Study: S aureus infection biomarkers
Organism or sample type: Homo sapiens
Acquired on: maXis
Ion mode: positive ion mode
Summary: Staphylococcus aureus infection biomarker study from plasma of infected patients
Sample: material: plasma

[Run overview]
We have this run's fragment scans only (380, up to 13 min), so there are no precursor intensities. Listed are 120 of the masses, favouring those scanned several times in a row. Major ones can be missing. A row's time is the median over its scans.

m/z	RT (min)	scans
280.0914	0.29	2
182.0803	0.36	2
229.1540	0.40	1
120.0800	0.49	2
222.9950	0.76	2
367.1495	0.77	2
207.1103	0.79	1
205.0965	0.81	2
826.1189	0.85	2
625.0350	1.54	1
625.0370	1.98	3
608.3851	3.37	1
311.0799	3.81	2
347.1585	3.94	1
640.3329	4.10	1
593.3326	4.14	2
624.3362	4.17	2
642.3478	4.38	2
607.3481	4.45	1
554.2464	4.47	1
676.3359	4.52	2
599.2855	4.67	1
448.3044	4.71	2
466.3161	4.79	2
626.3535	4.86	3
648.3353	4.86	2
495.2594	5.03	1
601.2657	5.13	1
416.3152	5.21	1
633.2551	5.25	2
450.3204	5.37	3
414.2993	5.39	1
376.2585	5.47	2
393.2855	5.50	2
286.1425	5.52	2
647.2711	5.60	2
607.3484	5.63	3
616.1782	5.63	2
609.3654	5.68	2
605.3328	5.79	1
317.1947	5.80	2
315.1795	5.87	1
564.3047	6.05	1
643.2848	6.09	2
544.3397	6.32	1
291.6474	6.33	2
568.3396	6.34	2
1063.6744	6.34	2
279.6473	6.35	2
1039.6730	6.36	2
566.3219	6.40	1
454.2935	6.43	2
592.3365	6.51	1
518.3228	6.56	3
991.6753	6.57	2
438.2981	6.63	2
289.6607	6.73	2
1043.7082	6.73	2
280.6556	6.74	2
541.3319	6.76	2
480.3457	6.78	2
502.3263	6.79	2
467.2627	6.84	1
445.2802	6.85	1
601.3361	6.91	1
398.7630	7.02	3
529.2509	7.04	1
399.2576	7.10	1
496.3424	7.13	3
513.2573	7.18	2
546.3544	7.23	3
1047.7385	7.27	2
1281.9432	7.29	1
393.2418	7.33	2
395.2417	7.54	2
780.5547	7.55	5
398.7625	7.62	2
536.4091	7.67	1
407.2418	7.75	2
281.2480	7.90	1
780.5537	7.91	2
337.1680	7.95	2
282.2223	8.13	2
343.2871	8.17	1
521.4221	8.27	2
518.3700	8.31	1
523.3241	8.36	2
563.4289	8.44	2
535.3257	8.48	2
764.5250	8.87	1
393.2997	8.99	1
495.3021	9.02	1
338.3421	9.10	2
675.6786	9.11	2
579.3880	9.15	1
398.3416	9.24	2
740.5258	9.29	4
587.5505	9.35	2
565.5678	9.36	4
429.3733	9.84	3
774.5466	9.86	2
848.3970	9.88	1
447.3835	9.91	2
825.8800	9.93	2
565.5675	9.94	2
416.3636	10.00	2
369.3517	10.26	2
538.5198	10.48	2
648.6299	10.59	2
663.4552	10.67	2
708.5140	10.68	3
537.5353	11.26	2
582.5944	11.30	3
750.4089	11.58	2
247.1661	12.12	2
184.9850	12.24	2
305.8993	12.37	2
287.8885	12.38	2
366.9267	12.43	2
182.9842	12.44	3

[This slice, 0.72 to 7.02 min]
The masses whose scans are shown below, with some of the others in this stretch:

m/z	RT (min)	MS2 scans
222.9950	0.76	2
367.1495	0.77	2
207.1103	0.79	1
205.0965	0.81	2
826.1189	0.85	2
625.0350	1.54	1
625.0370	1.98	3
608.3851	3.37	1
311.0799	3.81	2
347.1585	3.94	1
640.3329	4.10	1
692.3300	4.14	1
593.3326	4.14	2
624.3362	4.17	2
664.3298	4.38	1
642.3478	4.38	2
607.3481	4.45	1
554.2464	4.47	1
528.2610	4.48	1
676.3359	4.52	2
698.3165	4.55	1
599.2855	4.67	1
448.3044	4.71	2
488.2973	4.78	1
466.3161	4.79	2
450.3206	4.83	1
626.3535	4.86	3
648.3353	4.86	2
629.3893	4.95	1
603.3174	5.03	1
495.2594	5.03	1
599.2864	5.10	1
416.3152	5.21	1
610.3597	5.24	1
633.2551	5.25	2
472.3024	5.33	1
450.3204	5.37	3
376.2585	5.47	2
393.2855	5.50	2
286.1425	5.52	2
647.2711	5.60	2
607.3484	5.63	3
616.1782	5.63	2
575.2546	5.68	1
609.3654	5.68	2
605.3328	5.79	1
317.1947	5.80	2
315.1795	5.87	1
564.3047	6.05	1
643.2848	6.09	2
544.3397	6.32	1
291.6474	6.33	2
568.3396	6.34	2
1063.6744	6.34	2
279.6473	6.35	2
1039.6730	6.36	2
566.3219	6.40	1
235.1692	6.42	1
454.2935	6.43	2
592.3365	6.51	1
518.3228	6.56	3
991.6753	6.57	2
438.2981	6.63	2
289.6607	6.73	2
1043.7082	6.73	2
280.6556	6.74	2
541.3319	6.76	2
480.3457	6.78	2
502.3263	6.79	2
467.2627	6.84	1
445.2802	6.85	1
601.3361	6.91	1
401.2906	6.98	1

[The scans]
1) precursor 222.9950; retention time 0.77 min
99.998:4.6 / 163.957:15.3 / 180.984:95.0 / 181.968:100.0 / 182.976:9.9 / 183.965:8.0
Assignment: Ion formula C4H7N4O3S2+; adduct and structure open.

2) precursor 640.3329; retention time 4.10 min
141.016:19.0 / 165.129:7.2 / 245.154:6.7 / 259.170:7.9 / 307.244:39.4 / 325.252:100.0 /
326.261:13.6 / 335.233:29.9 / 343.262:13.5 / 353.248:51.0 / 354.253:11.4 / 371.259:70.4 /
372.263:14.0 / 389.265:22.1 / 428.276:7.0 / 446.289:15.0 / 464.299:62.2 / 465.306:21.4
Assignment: Ion C32H50NO12+, likely [M+H]+ of C32H49NO12; structure open.
Assigned peaks: m/z 465.306 C23H45O9+; m/z 464.299 C26H42NO6+; m/z 446.289 C26H40NO5+; m/z 428.276 C26H38NO4+; m/z 389.265 C24H37O4+; m/z 371.259 C24H35O3+; m/z 353.248 C24H33O2+; m/z 343.262 C23H35O2+; m/z 335.233 C24H31O+; m/z 325.252 C23H33O+; m/z 259.170 C17H23O2+; m/z 245.154 C16H21O2+; m/z 141.016 C6H5O4+

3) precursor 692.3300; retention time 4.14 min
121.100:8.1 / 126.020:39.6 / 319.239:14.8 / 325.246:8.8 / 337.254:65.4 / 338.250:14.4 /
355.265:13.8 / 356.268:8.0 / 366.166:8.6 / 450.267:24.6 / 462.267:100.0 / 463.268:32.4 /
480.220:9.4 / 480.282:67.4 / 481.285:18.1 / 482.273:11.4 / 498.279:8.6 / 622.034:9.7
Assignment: Ion C32H54NO13S+, likely [M+H]+ of C32H53NO13S; structure open.
Assigned peaks: m/z 319.239 C24H31+; m/z 126.020 C2H8NO3S+; m/z 121.100 C9H13+

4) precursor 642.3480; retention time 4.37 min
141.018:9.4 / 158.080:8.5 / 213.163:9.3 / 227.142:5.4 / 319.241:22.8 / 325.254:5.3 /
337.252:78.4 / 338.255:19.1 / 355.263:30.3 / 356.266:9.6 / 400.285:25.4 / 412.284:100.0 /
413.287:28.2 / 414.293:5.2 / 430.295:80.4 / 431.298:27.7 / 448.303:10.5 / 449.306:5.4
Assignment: Tentatively CC(CCC(=O)NCC(=O)O)C1CCC2C3C(O)CC4CC(OC5OC(C(=O)O)C(O)C(O)C5O)CCC4(C)C3CC(O)C12C or a related isomer (C32H51NO12, [M+H]+).
Assigned peaks: m/z 448.303 C26H42NO5+; m/z 430.295 C26H40NO4+; m/z 412.284 C26H38NO3+; m/z 400.285 C25H38NO3+; m/z 355.263 C24H35O2+; m/z 337.252 C24H33O+; m/z 325.254 C23H33O+; m/z 319.241 C24H31+; m/z 227.142 C16H19O+; m/z 213.163 C16H21+; m/z 158.080 C7H12NO3+; m/z 141.018 C6H5O4+
Ranked candidates for C32H51NO12 [M+H]+: CC(CCC(=O)NCC(=O)O)C1CCC2C3C(O)CC4CC(OC5OC(C(=O)O)C(O)C(O)C5O)CCC4(C)C3CC(O)C12C 0.39; CC(CCC(=O)NCC(=O)O)C1CCC2C3C(O)CC4CC(O)CCC4(C)C3CC(OC3OC(C(=O)O)C(O)C(O)C3O)C12C (in silico) 0.04; CC(CCC(=O)NCC(=O)O)C1CCC2C3CCC4CC(OC5OC(C(=O)O)C(O)C(O)C5O)CC(O)C4(C)C3CC(O)C12C 0.04; other 0.53

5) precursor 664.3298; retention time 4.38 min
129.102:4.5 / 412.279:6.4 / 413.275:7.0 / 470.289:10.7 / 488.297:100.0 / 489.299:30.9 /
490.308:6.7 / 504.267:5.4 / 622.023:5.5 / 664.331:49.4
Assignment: Appears at about the same time as scan 4, and together they fit one molecule, C32H51NO12, as [M+H]+ there and [M+Na]+ here. Tentatively CC(CCC(=O)NCC(=O)O)C1CCC2C3C(O)CC4CC(OC5OC(C(=O)O)C(O)C(O)C5O)CCC4(C)C3CC(O)C12C or a related isomer (C32H51NO12, [M+Na]+).
Assigned peaks: m/z 664.331 precursor; m/z 490.308 C26H45NNaO6+; m/z 488.297 C26H43NNaO6+; m/z 413.275 C19H41O9+
Ranked candidates for C32H51NO12 [M+Na]+: CC(CCC(=O)NCC(=O)O)C1CCC2C3C(O)CC4CC(OC5OC(C(=O)O)C(O)C(O)C5O)CCC4(C)C3CC(O)C12C 0.16; other 0.84

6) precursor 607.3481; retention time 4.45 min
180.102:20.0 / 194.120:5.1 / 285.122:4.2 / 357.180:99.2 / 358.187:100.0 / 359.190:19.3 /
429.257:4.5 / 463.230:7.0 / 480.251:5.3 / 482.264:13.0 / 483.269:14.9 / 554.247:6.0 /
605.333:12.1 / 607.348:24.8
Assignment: Best ion formula, uncertain: C34H47N4O6+.
Assigned peaks: m/z 607.348 precursor; m/z 285.122 C16H17N2O3+; m/z 180.102 C10H14NO2+
Ranked candidates for C34H46N4O6 [M+H]+: CCC1=C(C)C(Cc2[nH]c(C=C3N=C(CC4NC(=O)C(C)C4CC)C(C)=C3CCC(=O)O)c(CCC(=O)OC)c2C)NC1=O (in silico) 0.14; CCC1=C(C)C(Cc2[nH]c(C=C3N=C(CC4NC(=O)C(C)C4CC)C(C)=C3CCC(=O)OC)c(CCC(=O)O)c2C)NC1=O (in silico) 0.03; other 0.83

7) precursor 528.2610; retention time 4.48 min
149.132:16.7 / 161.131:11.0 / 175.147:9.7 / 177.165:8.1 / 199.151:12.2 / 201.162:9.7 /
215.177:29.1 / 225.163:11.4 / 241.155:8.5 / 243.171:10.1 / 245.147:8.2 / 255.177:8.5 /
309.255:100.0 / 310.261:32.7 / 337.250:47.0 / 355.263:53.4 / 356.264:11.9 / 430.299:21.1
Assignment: Ion C26H42NO8S+, likely [M+H]+ of C26H41NO8S; structure open.
Assigned peaks: m/z 430.299 C26H40NO4+ (loss of H2O4S); m/z 337.250 C24H33O+; m/z 309.255 C23H33+; m/z 225.163 C17H21+; m/z 215.177 C16H23+; m/z 201.162 C15H21+; m/z 199.151 C12H23S+; m/z 177.165 C13H21+; m/z 175.147 C13H19+; m/z 161.131 C12H17+; m/z 149.132 C11H17+
Ranked candidates for C26H41NO8S [M+H]+: CC(CCC(=O)NCC(=O)O)C1CCC2C3CCC4CC(OS(=O)(=O)O)CCC4(C)C3CC(=O)C12C (in silico) 0.21; other 0.79

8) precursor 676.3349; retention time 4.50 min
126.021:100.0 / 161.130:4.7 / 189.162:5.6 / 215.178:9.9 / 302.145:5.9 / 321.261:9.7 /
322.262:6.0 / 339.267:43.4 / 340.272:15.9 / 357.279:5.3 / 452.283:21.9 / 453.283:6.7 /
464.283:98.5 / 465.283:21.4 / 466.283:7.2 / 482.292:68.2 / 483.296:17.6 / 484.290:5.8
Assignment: Ion C32H54NO12S+, likely [M+H]+ of C32H53NO12S; structure open. Class: Steroids and steroid derivatives.
Assigned peaks: m/z 302.145 C10H24NO9+; m/z 215.178 C16H23+; m/z 189.162 C14H21+; m/z 126.021 C2H8NO3S+
Ranked candidates for C32H53NO12S [M+H]+: CC(CCC(=O)NCCS(=O)(=O)O)C1CCC2C3C(O)CC4CC(OC5OC(C(=O)O)C(O)C(O)C5O)CCC4(C)C3CCC12C (in silico) 0.04; CC(CCC(=O)NCCS(=O)(=O)O)C1CCC2C3CC(O)C4CC(OC5OC(C(=O)O)C(O)C(O)C5O)CCC4(C)C3CCC12C 0.04; CC(CCC(=O)NCCS(=O)(=O)O)C1CCC2C3C(OC4OC(C(=O)O)C(O)C(O)C4O)CC4CC(O)CCC4(C)C3CCC12C (in silico) 0.03; other 0.89

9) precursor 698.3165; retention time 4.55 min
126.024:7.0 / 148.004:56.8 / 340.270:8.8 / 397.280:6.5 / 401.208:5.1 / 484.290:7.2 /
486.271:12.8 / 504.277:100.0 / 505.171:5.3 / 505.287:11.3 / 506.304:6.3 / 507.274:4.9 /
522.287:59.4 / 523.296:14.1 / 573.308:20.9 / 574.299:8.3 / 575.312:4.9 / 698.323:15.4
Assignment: Appears at about the same time as scan 8, and together they fit one molecule, C32H53NO12S, as [M+H]+ there and [M+Na]+ here. Tentatively CC(CCC(=O)NCCS(=O)(=O)O)C1CCC2C3CCC4CC(OC5OC(C(=O)O)C(O)C(O)C5O)CCC4(C)C3CC(O)C12C or a related isomer (C32H53NO12S, [M+Na]+).
Assigned peaks: m/z 698.323 precursor; m/z 401.208 C22H34NaO3S+; m/z 340.270 C20H38NOS+
Ranked candidates for C32H53NO12S [M+Na]+: CC(CCC(=O)NCCS(=O)(=O)O)C1CCC2C3CCC4CC(OC5OC(C(=O)O)C(O)C(O)C5O)CCC4(C)C3CC(O)C12C 0.12; CC(CCC(=O)NCCS(=O)(=O)O)C1CCC2C3C(O)CC4CC(OC5OC(C(=O)O)C(O)C(O)C5O)CCC4(C)C3CCC12C (in silico) 0.09; CC(CCC(=O)NCCS(=O)(=O)O)C1CCC2C3CC(O)C4CC(OC5OC(C(=O)O)C(O)C(O)C5O)CCC4(C)C3CCC12C 0.05; other 0.74

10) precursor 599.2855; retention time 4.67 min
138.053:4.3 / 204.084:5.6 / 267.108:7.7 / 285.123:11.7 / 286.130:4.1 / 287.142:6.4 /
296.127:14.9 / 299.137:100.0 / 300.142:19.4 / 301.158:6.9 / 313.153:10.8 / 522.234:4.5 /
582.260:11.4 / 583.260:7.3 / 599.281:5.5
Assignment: Ion C34H39N4O6+, likely [M+H]+ of C34H38N4O6; structure open. Class: Tetrapyrroles and derivatives.
Assigned peaks: m/z 599.281 precursor; m/z 583.260 C33H35N4O6+ (loss of CH4); m/z 582.260 C34H36N3O6+ (loss of NH3); m/z 522.234 C32H32N3O4+ (loss of C2H7NO2); m/z 301.158 C22H21O+; m/z 285.123 C16H17N2O3+; m/z 267.108 C11H15N4O4+

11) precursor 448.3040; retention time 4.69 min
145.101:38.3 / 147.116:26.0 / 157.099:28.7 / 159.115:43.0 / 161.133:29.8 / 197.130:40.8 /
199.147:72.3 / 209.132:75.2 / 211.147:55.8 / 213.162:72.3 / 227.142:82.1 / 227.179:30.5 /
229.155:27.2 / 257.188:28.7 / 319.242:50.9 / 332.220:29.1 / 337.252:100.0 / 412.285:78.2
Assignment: Ion formula C26H42NO5+; adduct and structure open.
Assigned peaks: m/z 412.285 C26H38NO3+ (loss of 2 H2O); m/z 337.252 C24H33O+; m/z 332.220 C20H30NO3+; m/z 319.242 C24H31+; m/z 257.188 C18H25O+; m/z 227.179 C17H23+; m/z 227.142 C16H19O+; m/z 213.162 C16H21+; m/z 211.147 C16H19+; m/z 209.132 C16H17+; m/z 199.147 C15H19+; m/z 197.130 C15H17+; m/z 161.133 C12H17+; m/z 159.115 C12H15+; m/z 157.099 C12H13+; m/z 147.116 C11H15+; m/z 145.101 C11H13+

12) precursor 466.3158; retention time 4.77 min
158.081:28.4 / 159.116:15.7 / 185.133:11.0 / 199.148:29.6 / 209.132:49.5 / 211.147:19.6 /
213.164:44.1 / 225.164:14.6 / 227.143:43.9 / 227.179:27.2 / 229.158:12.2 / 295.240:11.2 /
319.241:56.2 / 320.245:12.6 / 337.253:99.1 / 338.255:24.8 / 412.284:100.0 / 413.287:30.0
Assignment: [M+H]+ of glycocholic acid (C26H43NO6); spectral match. OC1CC2CC(O)CCC2(C)C2CC(O)C3(C)C(C(C)CCC(=O)NCC(=O)O)CCC3C12 Regioisomers cannot be ruled out by MS2.
Assigned peaks: m/z 412.284 C26H38NO3+ (loss of 3 H2O); m/z 337.253 C24H33O+; m/z 319.241 C24H31+; m/z 229.158 C16H21O+; m/z 227.179 C17H23+; m/z 227.143 C16H19O+; m/z 225.164 C17H21+; m/z 213.164 C16H21+; m/z 211.147 C16H19+; m/z 209.132 C16H17+; m/z 199.148 C15H19+; m/z 185.133 C14H17+; m/z 159.116 C12H15+; m/z 158.081 C7H12NO3+ (piece *C(C)CCC(=O)NCC(=O)O)

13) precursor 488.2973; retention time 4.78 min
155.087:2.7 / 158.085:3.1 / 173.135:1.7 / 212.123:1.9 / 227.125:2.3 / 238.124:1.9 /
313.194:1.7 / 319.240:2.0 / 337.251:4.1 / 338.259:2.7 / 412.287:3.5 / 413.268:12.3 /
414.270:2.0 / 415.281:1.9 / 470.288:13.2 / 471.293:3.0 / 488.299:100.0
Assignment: Comes out with scan 12, and the two masses fit one molecule, C26H43NO6, as [M+H]+ there and [M+Na]+ here. [M+Na]+ of C26H43NO6; best candidate, uncertain: glycocholic acid, CC(CCC(=O)NCC(=O)O)C1CCC2C3C(O)CC4CC(O)CCC4(C)C3CC(O)C12C.
Assigned peaks: m/z 488.299 precursor; m/z 470.288 C26H41NNaO5+ (loss of H2O); m/z 412.287 C26H38NO3+; m/z 238.124 C16H16NO+; m/z 212.123 C9H19NNaO3+
Ranked candidates for C26H43NO6 [M+Na]+: glycocholic acid, CC(CCC(=O)NCC(=O)O)C1CCC2C3C(O)CC4CC(O)CCC4(C)C3CC(O)C12C 0.56; CC(CCC(=O)NCC(=O)O)C1CCC2C3CC(O)C4CC(O)CCC4(C)C3CC(O)C12C 0.04; other 0.40

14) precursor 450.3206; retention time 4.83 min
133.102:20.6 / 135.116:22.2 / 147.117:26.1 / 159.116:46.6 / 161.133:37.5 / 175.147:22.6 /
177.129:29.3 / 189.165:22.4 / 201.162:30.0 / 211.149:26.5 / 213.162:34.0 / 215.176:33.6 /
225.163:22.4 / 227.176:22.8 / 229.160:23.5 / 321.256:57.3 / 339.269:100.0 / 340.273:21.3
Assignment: Likely Glycoursodeoxycholic acid, CC(CCC(=O)NCC(=O)O)C1CCC2C3C(O)CC4CC(O)CCC4(C)C3CCC12C (C26H43NO5, [M+H]+). This scan alone may not settle the call.
Assigned peaks: m/z 339.269 C24H35O+; m/z 321.256 C24H33+; m/z 229.160 C16H21O+; m/z 227.176 C17H23+; m/z 225.163 C17H21+; m/z 213.162 C16H21+; m/z 211.149 C16H19+; m/z 201.162 C15H21+; m/z 189.165 C14H21+; m/z 175.147 C13H19+; m/z 161.133 C12H17+; m/z 159.116 C12H15+; m/z 147.117 C11H15+; m/z 135.116 C10H15+; m/z 133.102 C10H13+
Ranked candidates for C26H43NO5 [M+H]+: Glycoursodeoxycholic acid, CC(CCC(=O)NCC(=O)O)C1CCC2C3C(O)CC4CC(O)CCC4(C)C3CCC12C 0.78; glycodeoxycholic acid, CC(CCC(=O)NCC(=O)O)C1CCC2C3CCC4CC(O)CCC4(C)C3CC(O)C12C 0.03; other 0.19

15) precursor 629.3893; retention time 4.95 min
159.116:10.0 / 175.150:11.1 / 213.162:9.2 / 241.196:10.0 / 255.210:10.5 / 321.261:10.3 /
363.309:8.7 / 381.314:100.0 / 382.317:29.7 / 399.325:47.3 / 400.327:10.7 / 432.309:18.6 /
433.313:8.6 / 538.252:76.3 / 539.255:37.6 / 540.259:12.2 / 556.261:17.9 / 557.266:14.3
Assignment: Best ion formula, uncertain: C33H57O11+. Much of the strong signal is not assigned to this ion.

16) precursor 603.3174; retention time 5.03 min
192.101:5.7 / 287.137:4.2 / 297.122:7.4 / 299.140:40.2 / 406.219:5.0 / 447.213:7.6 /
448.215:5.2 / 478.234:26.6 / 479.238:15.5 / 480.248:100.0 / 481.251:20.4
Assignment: Ion C34H43N4O6+, likely [M+H]+ of C34H42N4O6; structure open.
Assigned peaks: m/z 448.215 C27H30NO5+; m/z 447.213 C28H31O5+; m/z 192.101 C11H14NO2+
Ranked candidates for C34H42N4O6 [M+H]+: C=CC1=C(C)C(Cc2[nH]c(C=C3N=C(CC4NC(=O)C(C)C4=CC)C(C)=C3CCC(=O)O)c(CCC(=O)OC)c2C)NC1=O 0.16; other 0.84

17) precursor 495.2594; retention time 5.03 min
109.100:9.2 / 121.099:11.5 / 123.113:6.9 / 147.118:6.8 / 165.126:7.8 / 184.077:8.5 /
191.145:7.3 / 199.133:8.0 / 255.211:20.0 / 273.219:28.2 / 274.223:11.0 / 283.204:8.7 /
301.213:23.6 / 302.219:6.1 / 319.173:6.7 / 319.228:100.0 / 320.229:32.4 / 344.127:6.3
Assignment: Best ion formula, uncertain: C26H39O9+.
Assigned peaks: m/z 319.228 C20H31O3+; m/z 319.173 C15H27O7+; m/z 301.213 C20H29O2+; m/z 283.204 C20H27O+; m/z 273.219 C19H29O+; m/z 255.211 C19H27+; m/z 199.133 C11H19O3+; m/z 165.126 C11H17O+; m/z 147.118 C11H15+; m/z 121.099 C9H13+; m/z 109.100 C8H13+
Ranked candidates for C26H38O9 [M+H]+: CC12CCC3C(CCC4C(C)(C(=O)OC5OC(C(=O)O)C(O)C(O)C5O)CCCC34C)(CC1=O)C2 (in silico) 0.11; other 0.89

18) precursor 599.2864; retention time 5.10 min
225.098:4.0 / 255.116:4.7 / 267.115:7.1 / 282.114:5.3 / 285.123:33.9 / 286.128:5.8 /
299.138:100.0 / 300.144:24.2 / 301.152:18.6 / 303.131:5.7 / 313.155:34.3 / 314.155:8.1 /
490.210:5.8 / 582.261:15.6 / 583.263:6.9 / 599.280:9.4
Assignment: Tentatively C=CC1=C(C)C(=Cc2[nH]c(Cc3[nH]c(C=C4NC(=O)C(C)=C4C=C)c(C)c3CCC(=O)O)c(CCC(=O)OC)c2C)NC1=O or a related isomer (C34H38N4O6, [M+H]+). Class: Tetrapyrroles and derivatives.
Assigned peaks: m/z 599.280 precursor; m/z 582.261 C34H36N3O6+ (loss of NH3); m/z 490.210 C31H28N3O3+; m/z 299.138 C17H19N2O3+; m/z 285.123 C16H17N2O3+; m/z 282.114 C17H16NO3+; m/z 255.116 C20H15+; m/z 225.098 C9H13N4O3+
Ranked candidates for C34H38N4O6 [M+H]+: C=CC1=C(C)C(=Cc2[nH]c(Cc3[nH]c(C=C4NC(=O)C(C)=C4C=C)c(C)c3CCC(=O)O)c(CCC(=O)OC)c2C)NC1=O 0.10; C=CC1=C(C)C(=O)NC1=Cc1[nH]c(Cc2[nH]c(C=C3NC(=O)C(C)=C3C=C)c(C)c2CCC(=O)OC)c(CCC(=O)O)c1C 0.04; other 0.86

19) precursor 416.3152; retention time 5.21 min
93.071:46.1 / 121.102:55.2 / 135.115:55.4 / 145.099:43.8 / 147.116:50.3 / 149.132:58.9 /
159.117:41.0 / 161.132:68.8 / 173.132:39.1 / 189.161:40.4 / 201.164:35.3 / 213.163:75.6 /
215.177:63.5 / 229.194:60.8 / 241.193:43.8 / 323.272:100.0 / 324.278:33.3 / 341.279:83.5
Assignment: Likely Glycolithocholic acid, CC(CCC(=O)NCC(=O)O)C1CCC2C3CCC4CC(O)CCC4(C)C3CCC12C or a close isomer (C26H43NO4, [M+H-H2O]+).
Assigned peaks: m/z 341.279 C24H37O+ (loss of C2H5NO2); m/z 323.272 C24H35+ (loss of C2H7NO3); m/z 241.193 C18H25+; m/z 229.194 C17H25+; m/z 215.177 C16H23+; m/z 213.163 C16H21+; m/z 201.164 C15H21+; m/z 173.132 C13H17+; m/z 161.132 C12H17+; m/z 159.117 C12H15+; m/z 149.132 C11H17+; m/z 147.116 C11H15+; m/z 135.115 C10H15+; m/z 121.102 C9H13+; m/z 93.071 C7H9+
Ranked candidates: Glycolithocholic acid, CC(CCC(=O)NCC(=O)O)C1CCC2C3CCC4CC(O)CCC4(C)C3CCC12C as [M+H-H2O]+ 0.31; CC(CCC(=O)NCC(=O)O)C1CCC2C3CCC4CC=CCC4(C)C3CCC12C as [M+H]+ (in silico) 0.03; other 0.66

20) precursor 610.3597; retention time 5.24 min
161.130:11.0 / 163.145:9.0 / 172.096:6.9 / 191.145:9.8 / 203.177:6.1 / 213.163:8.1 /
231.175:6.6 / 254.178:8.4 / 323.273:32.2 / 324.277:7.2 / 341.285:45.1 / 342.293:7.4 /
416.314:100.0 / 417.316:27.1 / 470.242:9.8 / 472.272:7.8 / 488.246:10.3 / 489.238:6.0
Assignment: Tentatively CC(CCC(=O)NCC(=O)O)C1CCC2C3CCC4CC(OC5OC(C(=O)O)C(O)C(O)C5O)CCC4(C)C3CCC12C or a related isomer (C32H51NO10, [M+H]+). Class: Steroids and steroid derivatives.
Assigned peaks: m/z 488.246 C23H38NO10+; m/z 470.242 C23H36NO9+; m/z 416.314 C26H42NO3+; m/z 341.285 C24H37O+; m/z 323.273 C24H35+; m/z 231.175 C16H23O+; m/z 213.163 C16H21+; m/z 203.177 C15H23+; m/z 191.145 C13H19O+; m/z 172.096 C8H14NO3+

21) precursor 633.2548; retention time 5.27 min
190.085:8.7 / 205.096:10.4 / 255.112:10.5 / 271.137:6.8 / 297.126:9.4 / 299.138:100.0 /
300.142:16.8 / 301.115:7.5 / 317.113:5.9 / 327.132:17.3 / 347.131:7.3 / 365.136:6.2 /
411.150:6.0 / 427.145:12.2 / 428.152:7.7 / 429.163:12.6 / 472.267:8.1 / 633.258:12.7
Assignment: Best ion formula, uncertain: C33H37N4O9+.
Assigned peaks: m/z 633.258 precursor; m/z 299.138 C17H19N2O3+; m/z 255.112 C15H15N2O2+; m/z 205.096 C11H13N2O2+; m/z 190.085 C11H12NO2+

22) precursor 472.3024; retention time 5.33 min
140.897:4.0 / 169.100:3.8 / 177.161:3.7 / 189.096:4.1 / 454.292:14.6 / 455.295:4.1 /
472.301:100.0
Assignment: Tentatively Glycoursodeoxycholic acid, CC(CCC(=O)NCC(=O)O)C1CCC2C3C(O)CC4CC(O)CCC4(C)C3CCC12C or a related isomer (C26H43NO5, [M+Na]+). This scan alone may not settle the call.
Assigned peaks: m/z 472.301 precursor; m/z 454.292 C26H41NNaO4+ (loss of H2O)
Ranked candidates for C26H43NO5 [M+Na]+: Glycoursodeoxycholic acid, CC(CCC(=O)NCC(=O)O)C1CCC2C3C(O)CC4CC(O)CCC4(C)C3CCC12C 0.42; other 0.58

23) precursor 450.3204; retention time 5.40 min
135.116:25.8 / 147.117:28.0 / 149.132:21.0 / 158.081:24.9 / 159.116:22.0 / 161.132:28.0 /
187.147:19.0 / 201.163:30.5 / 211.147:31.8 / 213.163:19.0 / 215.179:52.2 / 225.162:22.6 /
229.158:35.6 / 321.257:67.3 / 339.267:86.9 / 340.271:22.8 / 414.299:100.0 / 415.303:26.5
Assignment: Comes out with scan 22, and the two masses fit one molecule, C26H43NO5, as [M+Na]+ there and [M+H]+ here. Likely Glycoursodeoxycholic acid, CC(CCC(=O)NCC(=O)O)C1CCC2C3C(O)CC4CC(O)CCC4(C)C3CCC12C (C26H43NO5, [M+H]+).
Assigned peaks: m/z 414.299 C26H40NO3+ (loss of 2 H2O); m/z 339.267 C24H35O+; m/z 321.257 C24H33+; m/z 229.158 C16H21O+; m/z 225.162 C17H21+; m/z 215.179 C16H23+; m/z 213.163 C16H21+; m/z 211.147 C16H19+; m/z 201.163 C15H21+; m/z 187.147 C14H19+; m/z 161.132 C12H17+; m/z 159.116 C12H15+; m/z 158.081 C7H12NO3+ (piece *C(C)CCC(=O)NCC(=O)O); m/z 149.132 C11H17+; m/z 147.117 C11H15+; m/z 135.116 C10H15+
Ranked candidates for C26H43NO5 [M+H]+: Glycoursodeoxycholic acid, CC(CCC(=O)NCC(=O)O)C1CCC2C3C(O)CC4CC(O)CCC4(C)C3CCC12C 0.82; glycodeoxycholic acid, CC(CCC(=O)NCC(=O)O)C1CCC2C3CCC4CC(O)CCC4(C)C3CC(O)C12C 0.03; other 0.15

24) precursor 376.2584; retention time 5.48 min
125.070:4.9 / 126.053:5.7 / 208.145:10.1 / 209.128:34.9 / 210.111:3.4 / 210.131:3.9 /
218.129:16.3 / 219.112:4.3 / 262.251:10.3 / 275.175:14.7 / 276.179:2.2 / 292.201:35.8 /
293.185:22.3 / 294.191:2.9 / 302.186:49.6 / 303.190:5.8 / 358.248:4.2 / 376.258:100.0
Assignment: Likely CC(C)(C)C(=O)Nc1cc(NC(=O)C(C)(C)C)cc(NC(=O)C(C)(C)C)c1 (C21H33N3O3, [M+H]+). Class: Benzene and substituted derivatives.
Assigned peaks: m/z 376.258 precursor; m/z 358.248 C21H32N3O2+ (loss of H2O); m/z 302.186 C17H24N3O2+ (loss of C4H10O); m/z 293.185 C16H25N2O3+ (loss of C5H9N); m/z 292.201 C16H26N3O2+ (piece *Nc1cc(NC(=O)C(C)(C)C)cc(NC(=O)C(C)(C)C)c1); m/z 275.175 C16H23N2O2+ (piece *c1cc(NC(=O)C(C)(C)C)cc(NC(=O)C(C)(C)C)c1); m/z 219.112 C12H15N2O2+; m/z 218.129 C12H16N3O+; m/z 210.111 C11H16NO3+; m/z 209.128 C11H17N2O2+; m/z 208.145 C11H18N3O+; m/z 125.070 C6H9N2O+
Ranked candidates for C21H33N3O3 [M+H]+: CC(C)(C)C(=O)Nc1cc(NC(=O)C(C)(C)C)cc(NC(=O)C(C)(C)C)c1 0.70; other 0.30

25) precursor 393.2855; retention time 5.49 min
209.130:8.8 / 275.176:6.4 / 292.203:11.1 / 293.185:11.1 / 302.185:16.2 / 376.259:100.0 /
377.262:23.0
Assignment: Comes out with scan 24, and the two masses fit one molecule, C21H33N3O3, as [M+H]+ there and [M+NH4]+ here. [M+NH4]+ of C21H33N3O3; best candidate, uncertain: CC(C)(C)C(=O)Nc1cc(NC(=O)C(C)(C)C)cc(NC(=O)C(C)(C)C)c1.
Assigned peaks: m/z 376.259 C21H34N3O3+ (loss of NH3); m/z 293.185 C16H25N2O3+; m/z 292.203 C16H26N3O2+; m/z 275.176 C16H23N2O2+
Ranked candidates for C21H33N3O3 [M+NH4]+: CC(C)(C)C(=O)Nc1cc(NC(=O)C(C)(C)C)cc(NC(=O)C(C)(C)C)c1 0.67; N-[3,5-bis(2-methylbutanoylamino)phenyl]-2-methylbutanamide, CCC(C)C(=O)Nc1cc(NC(=O)C(C)CC)cc(NC(=O)C(C)CC)c1 0.05; other 0.28

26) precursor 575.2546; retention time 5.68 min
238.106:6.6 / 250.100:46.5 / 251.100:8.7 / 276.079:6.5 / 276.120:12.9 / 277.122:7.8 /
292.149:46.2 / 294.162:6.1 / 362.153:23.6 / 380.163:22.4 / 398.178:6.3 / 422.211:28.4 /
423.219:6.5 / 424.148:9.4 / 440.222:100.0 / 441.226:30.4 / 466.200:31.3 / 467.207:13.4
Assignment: Likely para-Hydroxyatorvastatin, CC(C)c1c(C(=O)Nc2ccc(O)cc2)c(-c2ccccc2)c(-c2ccc(F)cc2)n1CCC(O)CC(O)CC(=O)O (C33H35FN2O6, [M+H]+).
Assigned peaks: m/z 292.149 C20H19FN+; m/z 250.100 C17H13FN+
Ranked candidates for C33H35FN2O6 [M+H]+: para-Hydroxyatorvastatin, CC(C)c1c(C(=O)Nc2ccc(O)cc2)c(-c2ccccc2)c(-c2ccc(F)cc2)n1CCC(O)CC(O)CC(=O)O 0.72; ortho-Hydroxyatorvastatin, CC(C)c1c(C(=O)Nc2ccccc2O)c(-c2ccccc2)c(-c2ccc(F)cc2)n1CCC(O)CC(O)CC(=O)O 0.12; other 0.16

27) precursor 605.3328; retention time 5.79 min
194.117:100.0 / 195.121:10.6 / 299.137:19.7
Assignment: Ion formula C34H45N4O6+; adduct and structure open. This scan alone may not settle the call.
Assigned peaks: m/z 194.117 C11H16NO2+

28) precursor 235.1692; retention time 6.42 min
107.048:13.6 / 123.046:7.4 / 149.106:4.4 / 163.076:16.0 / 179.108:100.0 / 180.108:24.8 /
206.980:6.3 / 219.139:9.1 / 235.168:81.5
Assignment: Likely 3,5-Ditert-butyl-4-hydroxybenzaldehyde, CC(C)(C)c1cc(C=O)cc(C(C)(C)C)c1O (C15H22O2, [M+H]+).
Assigned peaks: m/z 235.168 precursor; m/z 219.139 C14H19O2+ (loss of CH4); m/z 179.108 C11H15O2+ (piece *c1cc(C=O)cc(C(C)(C)C)c1O); m/z 163.076 C10H11O2+ (loss of C5H12); m/z 123.046 C7H7O2+; m/z 107.048 C7H7O+
Ranked candidates for C15H22O2 [M+H]+: 3,5-Ditert-butyl-4-hydroxybenzaldehyde, CC(C)(C)c1cc(C=O)cc(C(C)(C)C)c1O 0.89; 3,5-Di-tert-butylsalicylaldehyde, CC(C)(C)c1cc(C=O)c(O)c(C(C)(C)C)c1 0.05; other 0.06

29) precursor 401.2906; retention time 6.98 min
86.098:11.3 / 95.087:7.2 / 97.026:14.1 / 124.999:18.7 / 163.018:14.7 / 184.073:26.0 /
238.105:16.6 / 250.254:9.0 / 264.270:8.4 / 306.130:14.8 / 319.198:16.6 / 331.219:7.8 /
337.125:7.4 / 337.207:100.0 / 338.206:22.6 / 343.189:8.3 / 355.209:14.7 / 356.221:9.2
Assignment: Fragments with one fitting formula: 95.087 C7H11+, 86.098 C5H12N+. No confident formula. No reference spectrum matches.

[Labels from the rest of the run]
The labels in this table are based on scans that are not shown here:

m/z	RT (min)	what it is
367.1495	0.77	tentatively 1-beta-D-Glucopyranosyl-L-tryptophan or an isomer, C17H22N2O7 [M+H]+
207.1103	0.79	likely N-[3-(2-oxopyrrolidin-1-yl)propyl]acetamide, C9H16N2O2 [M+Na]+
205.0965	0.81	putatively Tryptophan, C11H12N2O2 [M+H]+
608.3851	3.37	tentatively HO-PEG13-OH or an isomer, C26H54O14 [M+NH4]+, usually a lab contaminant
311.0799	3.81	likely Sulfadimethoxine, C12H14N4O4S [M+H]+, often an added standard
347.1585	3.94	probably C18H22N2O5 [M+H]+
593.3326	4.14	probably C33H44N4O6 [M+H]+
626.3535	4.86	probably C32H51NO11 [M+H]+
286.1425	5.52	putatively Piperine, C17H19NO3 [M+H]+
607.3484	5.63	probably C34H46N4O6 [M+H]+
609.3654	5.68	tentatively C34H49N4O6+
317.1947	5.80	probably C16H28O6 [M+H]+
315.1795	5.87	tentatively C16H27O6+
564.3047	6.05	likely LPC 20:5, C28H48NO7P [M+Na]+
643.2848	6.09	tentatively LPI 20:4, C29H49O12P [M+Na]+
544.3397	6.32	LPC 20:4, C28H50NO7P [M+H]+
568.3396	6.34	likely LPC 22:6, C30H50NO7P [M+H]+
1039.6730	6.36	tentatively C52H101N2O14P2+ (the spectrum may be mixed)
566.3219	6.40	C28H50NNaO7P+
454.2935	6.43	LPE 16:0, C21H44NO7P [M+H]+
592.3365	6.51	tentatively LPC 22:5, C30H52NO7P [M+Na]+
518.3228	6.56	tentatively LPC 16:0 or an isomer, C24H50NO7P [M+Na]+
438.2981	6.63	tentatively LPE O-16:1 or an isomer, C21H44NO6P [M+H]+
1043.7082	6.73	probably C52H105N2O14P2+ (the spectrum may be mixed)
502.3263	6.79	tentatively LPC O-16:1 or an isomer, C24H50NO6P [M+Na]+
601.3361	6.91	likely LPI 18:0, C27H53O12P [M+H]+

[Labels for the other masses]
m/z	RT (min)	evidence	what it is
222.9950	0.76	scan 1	C4H7N4O3S2+
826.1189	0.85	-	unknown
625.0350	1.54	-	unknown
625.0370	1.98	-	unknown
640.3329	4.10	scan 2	probably C32H49NO12 [M+H]+
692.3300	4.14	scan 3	probably C32H53NO13S [M+H]+
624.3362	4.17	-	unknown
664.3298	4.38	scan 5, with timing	probably [M+Na]+ of the molecule that gives 642.3478 (C32H51NO12)
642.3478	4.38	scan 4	tentatively CC(CCC(=O)NCC(=O)O)C1CCC2C3C(O)CC4CC(OC5OC(C(=O)O)C(O)C(O)C5O)CCC4(C)C3CC(O)C12C or an isomer, C32H51NO12 [M+H]+
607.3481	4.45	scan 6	tentatively C34H47N4O6+
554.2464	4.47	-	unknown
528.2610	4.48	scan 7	probably C26H41NO8S [M+H]+
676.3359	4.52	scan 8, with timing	probably [M+H]+ of the molecule that gives 698.3165 (C32H53NO12S)
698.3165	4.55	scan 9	tentatively CC(CCC(=O)NCCS(=O)(=O)O)C1CCC2C3CCC4CC(OC5OC(C(=O)O)C(O)C(O)C5O)CCC4(C)C3CC(O)C12C or an isomer, C32H53NO12S [M+Na]+
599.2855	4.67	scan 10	probably C34H38N4O6 [M+H]+
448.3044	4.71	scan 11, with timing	probably [M+H-H2O]+ of the molecule that gives 466.3161 (putatively glycocholic acid)
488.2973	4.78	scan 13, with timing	probably [M+Na]+ of the molecule that gives 466.3161 (putatively glycocholic acid)
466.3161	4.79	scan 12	putatively glycocholic acid, C26H43NO6 [M+H]+
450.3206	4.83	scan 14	likely Glycoursodeoxycholic acid, C26H43NO5 [M+H]+
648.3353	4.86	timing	probably [M+Na]+ of the molecule that gives 626.3535 (C32H51NO11)
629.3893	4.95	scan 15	tentatively C33H57O11+ (the spectrum may be mixed)
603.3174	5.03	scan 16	probably C34H42N4O6 [M+H]+
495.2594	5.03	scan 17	tentatively C26H39O9+
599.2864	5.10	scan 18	tentatively C=CC1=C(C)C(=Cc2[nH]c(Cc3[nH]c(C=C4NC(=O)C(C)=C4C=C)c(C)c3CCC(=O)O)c(CCC(=O)OC)c2C)NC1=O or an isomer, C34H38N4O6 [M+H]+
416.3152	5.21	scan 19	likely Glycolithocholic acid or an isomer, C26H43NO4 [M+H-H2O]+
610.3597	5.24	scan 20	tentatively CC(CCC(=O)NCC(=O)O)C1CCC2C3CCC4CC(OC5OC(C(=O)O)C(O)C(O)C5O)CCC4(C)C3CCC12C or an isomer, C32H51NO10 [M+H]+
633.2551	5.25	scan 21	tentatively C33H37N4O9+
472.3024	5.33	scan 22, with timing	probably [M+Na]+ of the molecule that gives 450.3204 (likely Glycoursodeoxycholic acid)
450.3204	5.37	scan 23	likely Glycoursodeoxycholic acid, C26H43NO5 [M+H]+
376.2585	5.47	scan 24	likely CC(C)(C)C(=O)Nc1cc(NC(=O)C(C)(C)C)cc(NC(=O)C(C)(C)C)c1, C21H33N3O3 [M+H]+, usually a lab contaminant
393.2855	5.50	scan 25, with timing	probably [M+NH4]+ of the molecule that gives 376.2585 (C21H33N3O3), usually a lab contaminant
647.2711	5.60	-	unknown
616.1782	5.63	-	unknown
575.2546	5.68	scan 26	likely para-Hydroxyatorvastatin, C33H35FN2O6 [M+H]+
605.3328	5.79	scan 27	probably C34H45N4O6+
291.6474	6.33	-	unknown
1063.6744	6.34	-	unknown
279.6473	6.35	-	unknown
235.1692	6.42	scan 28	likely 3,5-Ditert-butyl-4-hydroxybenzaldehyde, C15H22O2 [M+H]+, usually a lab contaminant
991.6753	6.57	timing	probably [2M+H]+ of the molecule that gives 518.3228 (tentatively LPC 16:0 or an isomer)
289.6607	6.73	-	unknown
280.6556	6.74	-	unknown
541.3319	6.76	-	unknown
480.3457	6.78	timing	probably [M+H]+ of the molecule that gives 502.3263 (tentatively LPC O-16:1 or an isomer)
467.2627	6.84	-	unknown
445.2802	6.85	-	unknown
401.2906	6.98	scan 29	unknown

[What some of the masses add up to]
- At 4.38 min, 2 masses probably come from one molecule, tentatively CC(CCC(=O)NCC(=O)O)C1CCC2C3C(O)CC4CC(OC5OC(C(=O)O)C(O)C(O)C5O)CCC4(C)C3CC(O)C12C or an isomer (C32H51NO12): 642.3478 [M+H]+ and 664.3298 [M+Na]+.
- At 4.55 min, 2 masses probably come from one molecule, tentatively CC(CCC(=O)NCCS(=O)(=O)O)C1CCC2C3CCC4CC(OC5OC(C(=O)O)C(O)C(O)C5O)CCC4(C)C3CC(O)C12C or an isomer (C32H53NO12S): 698.3165 [M+Na]+ and 676.3359 [M+H]+.
- At 4.79 min, 3 masses probably come from one molecule, putatively glycocholic acid (C26H43NO6): 466.3161 [M+H]+, 488.2973 [M+Na]+ and 448.3044 [M+H-H2O]+.
- At 4.86 min, 2 masses probably come from one molecule, C32H51NO11: 626.3535 [M+H]+ and 648.3353 [M+Na]+.
- At 5.37 min, 2 masses probably come from one molecule, likely Glycoursodeoxycholic acid (C26H43NO5): 450.3204 [M+H]+ and 472.3024 [M+Na]+.
- At 5.47 min, 2 masses probably come from one molecule, likely CC(C)(C)C(=O)Nc1cc(NC(=O)C(C)(C)C)cc(NC(=O)C(C)(C)C)c1 (C21H33N3O3), usually a lab contaminant: 376.2585 [M+H]+ and 393.2855 [M+NH4]+.
- At 6.56 min, 2 masses probably come from one molecule, tentatively LPC 16:0 or an isomer (C24H50NO7P): 518.3228 [M+Na]+ and 991.6753 [2M+H]+.
- At 6.79 min, 2 masses probably come from one molecule, tentatively LPC O-16:1 or an isomer (C24H50NO6P): 502.3263 [M+Na]+ and 480.3457 [M+H]+.